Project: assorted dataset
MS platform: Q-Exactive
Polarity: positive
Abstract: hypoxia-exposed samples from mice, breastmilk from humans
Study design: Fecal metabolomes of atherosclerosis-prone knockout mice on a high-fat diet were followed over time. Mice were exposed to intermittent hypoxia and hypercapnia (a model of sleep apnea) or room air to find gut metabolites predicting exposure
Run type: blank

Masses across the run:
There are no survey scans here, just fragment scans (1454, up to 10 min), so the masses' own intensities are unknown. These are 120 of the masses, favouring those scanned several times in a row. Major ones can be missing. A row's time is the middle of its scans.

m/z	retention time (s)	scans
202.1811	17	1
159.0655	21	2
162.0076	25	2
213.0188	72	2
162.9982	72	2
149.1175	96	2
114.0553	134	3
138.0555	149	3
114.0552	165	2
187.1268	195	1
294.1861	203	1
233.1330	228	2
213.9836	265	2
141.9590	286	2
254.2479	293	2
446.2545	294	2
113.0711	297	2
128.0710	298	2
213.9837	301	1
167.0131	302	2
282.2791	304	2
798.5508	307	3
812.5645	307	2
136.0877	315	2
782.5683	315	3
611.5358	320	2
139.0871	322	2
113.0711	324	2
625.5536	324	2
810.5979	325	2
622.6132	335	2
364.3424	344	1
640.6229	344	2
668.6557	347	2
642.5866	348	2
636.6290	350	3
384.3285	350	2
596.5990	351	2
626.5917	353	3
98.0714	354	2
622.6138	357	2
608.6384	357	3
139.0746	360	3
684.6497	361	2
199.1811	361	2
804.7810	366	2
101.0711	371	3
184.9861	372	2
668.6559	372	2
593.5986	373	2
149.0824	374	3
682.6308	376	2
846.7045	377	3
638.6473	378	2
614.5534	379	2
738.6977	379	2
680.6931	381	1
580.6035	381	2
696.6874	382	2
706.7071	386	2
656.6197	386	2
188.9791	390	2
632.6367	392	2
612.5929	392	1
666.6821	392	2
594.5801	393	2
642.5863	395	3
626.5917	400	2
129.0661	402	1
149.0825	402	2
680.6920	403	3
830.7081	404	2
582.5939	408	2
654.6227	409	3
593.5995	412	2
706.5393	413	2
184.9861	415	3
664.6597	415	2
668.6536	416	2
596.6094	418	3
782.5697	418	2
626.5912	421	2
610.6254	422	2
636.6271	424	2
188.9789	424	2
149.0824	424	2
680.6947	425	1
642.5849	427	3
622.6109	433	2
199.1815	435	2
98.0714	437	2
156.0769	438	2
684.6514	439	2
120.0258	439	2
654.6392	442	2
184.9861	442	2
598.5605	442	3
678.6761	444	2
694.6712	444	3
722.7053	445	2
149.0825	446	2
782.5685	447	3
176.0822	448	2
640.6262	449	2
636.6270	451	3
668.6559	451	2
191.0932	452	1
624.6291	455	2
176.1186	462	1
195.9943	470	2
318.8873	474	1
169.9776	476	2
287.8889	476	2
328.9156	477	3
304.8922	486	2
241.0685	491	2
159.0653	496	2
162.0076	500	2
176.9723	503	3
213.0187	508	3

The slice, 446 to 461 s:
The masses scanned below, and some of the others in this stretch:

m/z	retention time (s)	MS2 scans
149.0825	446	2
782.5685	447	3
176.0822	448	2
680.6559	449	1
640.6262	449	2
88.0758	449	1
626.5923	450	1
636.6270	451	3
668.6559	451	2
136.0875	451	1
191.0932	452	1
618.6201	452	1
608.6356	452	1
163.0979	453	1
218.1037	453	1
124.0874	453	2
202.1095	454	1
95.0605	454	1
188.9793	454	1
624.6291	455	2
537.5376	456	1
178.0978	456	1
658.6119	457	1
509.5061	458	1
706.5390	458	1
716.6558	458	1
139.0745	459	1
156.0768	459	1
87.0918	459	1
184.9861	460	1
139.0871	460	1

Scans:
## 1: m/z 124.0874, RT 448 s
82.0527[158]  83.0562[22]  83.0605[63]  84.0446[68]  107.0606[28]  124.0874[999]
Composition C6H10N3+; not identified further. Estimated probability 1.00.
Assigned peaks: 83.0605 C4H7N2+ (C2H3N lost); 107.0606 C6H7N2+ (NH3 lost); 124.0874 C6H10N3+ precursor

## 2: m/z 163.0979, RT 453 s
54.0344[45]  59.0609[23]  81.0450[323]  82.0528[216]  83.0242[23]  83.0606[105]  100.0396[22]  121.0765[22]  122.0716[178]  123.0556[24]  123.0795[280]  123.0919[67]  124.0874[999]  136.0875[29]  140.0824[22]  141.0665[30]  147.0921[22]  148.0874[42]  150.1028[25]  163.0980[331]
Composition C8H11N4+; not identified further. Estimated probability 0.94.
Assigned peaks: 54.0344 C3H4N+; 81.0450 C4H5N2+ (C4H6N2 lost); 83.0606 C4H7N2+ (C4H4N2 lost); 122.0716 C6H8N3+ (C2H3N lost); 123.0795 C6H9N3+•; 123.0919 C7H11N2+ (CN2 lost); 124.0874 C6H10N3+ (C2HN lost); 163.0980 C8H11N4+ precursor

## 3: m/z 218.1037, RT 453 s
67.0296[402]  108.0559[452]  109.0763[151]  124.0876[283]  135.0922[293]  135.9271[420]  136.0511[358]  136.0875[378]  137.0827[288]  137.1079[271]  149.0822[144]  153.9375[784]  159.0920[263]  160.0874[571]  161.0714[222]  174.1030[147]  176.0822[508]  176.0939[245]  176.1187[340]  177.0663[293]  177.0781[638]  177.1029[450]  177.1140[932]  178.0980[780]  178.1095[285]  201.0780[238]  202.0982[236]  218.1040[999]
Precursor loses NH3 to 201.0780, C2H2O to 176.0939. Low-mass fragments fit 159.0920 C10H11N2+, 135.0922 C8H11N2+, 109.0763 C6H9N2+, 67.0296 C3H3N2+.

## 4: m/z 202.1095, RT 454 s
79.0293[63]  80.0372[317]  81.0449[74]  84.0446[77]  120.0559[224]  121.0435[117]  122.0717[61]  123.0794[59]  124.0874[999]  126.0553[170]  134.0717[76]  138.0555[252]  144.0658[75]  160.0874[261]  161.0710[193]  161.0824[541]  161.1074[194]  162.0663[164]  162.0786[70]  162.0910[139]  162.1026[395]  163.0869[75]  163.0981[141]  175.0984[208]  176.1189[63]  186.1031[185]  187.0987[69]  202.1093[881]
Tentative composition C10H12N5+. The call may need more than this one scan. Estimated probability 0.76.
Assigned peaks: 79.0293 C4H3N2+; 80.0372 C4H4N2+•; 81.0449 C4H5N2+; 120.0559 C6H6N3+ (C4H6N2 lost); 122.0717 C6H8N3+ (C4H4N2 lost); 124.0874 C6H10N3+ (C4H2N2 lost); 134.0717 C7H8N3+ (C3H4N2 lost); 160.0874 C9H10N3+ (CH2N2 lost); 161.0824 C8H9N4+ (C2H3N lost); 162.0786 C7H8N5+ (C3H4 lost); 162.0910 C8H10N4+•; 162.1026 C9H12N3+ (CN2 lost); 163.0981 C8H11N4+ (C2HN lost); 175.0984 C9H11N4+ (HCN lost); 202.1093 C10H12N5+ precursor

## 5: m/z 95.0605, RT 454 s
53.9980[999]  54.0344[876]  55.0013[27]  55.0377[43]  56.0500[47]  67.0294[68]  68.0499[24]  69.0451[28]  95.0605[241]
Composition C5H7N2+; not identified further.

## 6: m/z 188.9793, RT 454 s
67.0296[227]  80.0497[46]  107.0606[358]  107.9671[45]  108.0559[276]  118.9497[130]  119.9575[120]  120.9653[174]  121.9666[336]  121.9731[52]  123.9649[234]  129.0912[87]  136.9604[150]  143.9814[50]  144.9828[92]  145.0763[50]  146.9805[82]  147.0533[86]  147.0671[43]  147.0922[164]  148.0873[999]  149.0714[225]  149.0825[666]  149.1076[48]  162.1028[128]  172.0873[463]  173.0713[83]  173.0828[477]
No confident match or formula.

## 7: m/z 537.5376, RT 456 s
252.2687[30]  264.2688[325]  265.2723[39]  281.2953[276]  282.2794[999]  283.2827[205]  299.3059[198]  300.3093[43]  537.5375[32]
Tentative composition C34H69N2O2+. Estimated probability 0.63.
Structure candidates for C34H68N2O2 [M+H]+, most likely first: N-[2-(hexadecanoylamino)ethyl]hexadecanamide, CCCCCCCCCCCCCCCC(=O)NCCNC(=O)CCCCCCCCCCCCCCC 33%; N-(2-aminoethyl)-N-hexadecanoylhexadecanamide, CCCCCCCCCCCCCCCC(=O)N(CCN)C(=O)CCCCCCCCCCCCCCC 4%; not listed 63%
Assigned peaks: 264.2688 C18H34N+; 281.2953 C18H37N2+; 282.2794 C18H36NO+; 299.3059 C18H39N2O+; 537.5375 C34H69N2O2+ precursor

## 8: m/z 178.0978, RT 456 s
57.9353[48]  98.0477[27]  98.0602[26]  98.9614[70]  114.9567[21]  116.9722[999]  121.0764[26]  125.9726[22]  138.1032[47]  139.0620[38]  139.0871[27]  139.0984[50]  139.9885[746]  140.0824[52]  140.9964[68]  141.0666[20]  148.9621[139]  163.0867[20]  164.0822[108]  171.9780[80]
Tentative composition C9H12N3O+. A better scan would help confirm this. Much of the strong signal is not assigned to this ion.

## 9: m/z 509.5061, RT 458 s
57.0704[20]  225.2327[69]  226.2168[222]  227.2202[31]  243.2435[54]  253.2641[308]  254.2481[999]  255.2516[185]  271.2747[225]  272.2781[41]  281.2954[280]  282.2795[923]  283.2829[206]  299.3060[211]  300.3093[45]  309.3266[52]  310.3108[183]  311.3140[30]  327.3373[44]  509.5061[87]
Likely N-[2-(tetradecanoylamino)ethyl]hexadecanamide, CCCCCCCCCCCCCCCC(=O)NCCNC(=O)CCCCCCCCCCCCC or a close isomer (C32H64N2O2, [M+H]+). Estimated probability 0.78.
Assigned peaks: 225.2327 C14H29N2+; 226.2168 C14H28NO+; 243.2435 C14H31N2O+; 253.2641 C16H33N2+; 254.2481 C16H32NO+; 271.2747 C16H35N2O+; 281.2954 C18H37N2+; 282.2795 C18H36NO+; 299.3060 C18H39N2O+; 309.3266 C20H41N2+; 310.3108 C20H40NO+; 327.3373 C20H43N2O+; 509.5061 C32H65N2O2+ precursor

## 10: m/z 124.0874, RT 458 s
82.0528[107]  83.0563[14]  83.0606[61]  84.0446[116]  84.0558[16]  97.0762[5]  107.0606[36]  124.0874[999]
Composition C6H10N3+; not identified further. Estimated probability 0.98.
Assigned peaks: 83.0606 C4H7N2+ (C2H3N lost); 84.0558 C3H6N3+ (C3H4 lost); 97.0762 C5H9N2+ (HCN lost); 107.0606 C6H7N2+ (NH3 lost); 124.0874 C6H10N3+ precursor

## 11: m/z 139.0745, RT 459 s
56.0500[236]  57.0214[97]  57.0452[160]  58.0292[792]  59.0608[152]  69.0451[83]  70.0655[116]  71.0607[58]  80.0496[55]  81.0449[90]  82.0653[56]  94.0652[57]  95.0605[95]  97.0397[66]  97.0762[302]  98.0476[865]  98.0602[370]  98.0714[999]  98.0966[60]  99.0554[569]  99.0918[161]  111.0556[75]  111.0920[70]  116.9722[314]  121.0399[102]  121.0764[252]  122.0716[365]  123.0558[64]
Low-mass fragments fit 123.0558 C6H7N2O+, 122.0716 C6H8N3+, 111.0556 C5H7N2O+, 99.0554 C4H7N2O+, 98.0714 C4H8N3+, 97.0762 C5H9N2+, 97.0397 C4H5N2O+, 95.0605 C5H7N2+, 94.0652 C6H8N+, 82.0653 C5H8N+, 81.0449 C4H5N2+, 80.0496 C5H6N+, 71.0607 C3H7N2+, 70.0655 C4H8N+, 69.0451 C3H5N2+, 59.0608 C2H7N2+.

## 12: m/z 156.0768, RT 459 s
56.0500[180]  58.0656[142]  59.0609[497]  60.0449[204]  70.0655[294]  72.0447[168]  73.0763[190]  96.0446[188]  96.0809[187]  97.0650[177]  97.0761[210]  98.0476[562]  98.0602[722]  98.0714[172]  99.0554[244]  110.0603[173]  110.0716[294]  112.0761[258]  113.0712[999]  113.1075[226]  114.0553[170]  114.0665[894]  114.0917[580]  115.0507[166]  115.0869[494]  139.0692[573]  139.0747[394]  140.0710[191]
Likely formula C6H9N3O2 ([M+H]+, ion C6H10N3O2+). Estimated probability 0.82.
Assigned peaks: 56.0500 C3H6N+; 58.0656 C3H8N+ (C3H2N2O2 lost); 59.0609 C2H7N2+ (C4H3NO2 lost); 60.0449 C2H6NO+ (C4H4N2O lost); 70.0655 C4H8N+ (C2H2N2O2 lost); 72.0447 C3H6NO+ (C3H4N2O lost); 73.0763 C3H9N2+ (C3HNO2 lost); 96.0446 C5H6NO+ (CH4N2O lost); 97.0761 C5H9N2+ (CHNO2 lost); 98.0602 C5H8NO+ (CH2N2O lost); 98.0714 C4H8N3+ (C2H2O2 lost); 99.0554 C4H7N2O+ (C2H3NO lost); 110.0716 C5H8N3+ (CH2O2 lost); 113.0712 C5H9N2O+ (HNCO lost); 114.0553 C5H8NO2+ (CH2N2 lost); 114.0665 C4H8N3O+ (C2H2O lost); 115.0507 C4H7N2O2+ (C2H3N lost); 139.0747 C6H9N3O+•

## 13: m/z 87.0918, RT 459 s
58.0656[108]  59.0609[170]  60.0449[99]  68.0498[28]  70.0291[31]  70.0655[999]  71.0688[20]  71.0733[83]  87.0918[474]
Tentatively Piperazine, C1CNCCN1 (C4H10N2, [M+H]+). Estimated probability 0.69.
Structure candidates for C4H10N2 [M+H]+, most likely first: Piperazine, C1CNCCN1 69%; pyrrolidin-3-amine, NC1CCNC1 4%; not listed 27%
Assigned peaks: 58.0656 C3H8N+ (CH3N lost); 59.0609 C2H7N2+ (C2H4 lost); 70.0655 C4H8N+ (NH3 lost); 87.0918 C4H11N2+ precursor

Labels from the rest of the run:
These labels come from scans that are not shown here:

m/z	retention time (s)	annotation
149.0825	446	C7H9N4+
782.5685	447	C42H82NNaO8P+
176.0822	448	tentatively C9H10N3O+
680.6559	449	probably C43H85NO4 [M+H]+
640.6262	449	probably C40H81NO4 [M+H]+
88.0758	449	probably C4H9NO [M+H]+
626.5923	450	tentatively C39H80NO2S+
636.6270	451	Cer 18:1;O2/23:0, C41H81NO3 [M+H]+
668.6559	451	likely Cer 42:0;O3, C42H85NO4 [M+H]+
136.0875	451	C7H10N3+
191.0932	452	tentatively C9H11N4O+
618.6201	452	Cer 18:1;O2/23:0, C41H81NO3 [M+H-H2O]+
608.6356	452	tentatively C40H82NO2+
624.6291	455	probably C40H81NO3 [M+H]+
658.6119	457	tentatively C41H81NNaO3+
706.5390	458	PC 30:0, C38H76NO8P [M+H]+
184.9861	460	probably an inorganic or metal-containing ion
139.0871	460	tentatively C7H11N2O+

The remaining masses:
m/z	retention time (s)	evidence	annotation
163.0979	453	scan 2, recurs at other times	C8H11N4+ (perhaps background, or a peak's tail)
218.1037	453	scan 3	not assigned
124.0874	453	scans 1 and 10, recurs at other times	C6H10N3+ (perhaps background, or a peak's tail)
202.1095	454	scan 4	tentatively C10H12N5+
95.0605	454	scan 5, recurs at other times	probably C5H7N2+ (perhaps background, or a peak's tail)
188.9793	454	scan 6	not assigned
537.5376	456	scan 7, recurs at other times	tentatively C34H69N2O2+ (perhaps background, or a peak's tail)
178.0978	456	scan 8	tentatively C9H12N3O+ (the spectrum may be mixed)
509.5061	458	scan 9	likely N-[2-(tetradecanoylamino)ethyl]hexadecanamide or an isomer, C32H64N2O2 [M+H]+, usually a lab contaminant
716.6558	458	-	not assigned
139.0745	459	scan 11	not assigned
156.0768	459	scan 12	probably C6H9N3O2 [M+H]+
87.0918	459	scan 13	tentatively Piperazine, C4H10N2 [M+H]+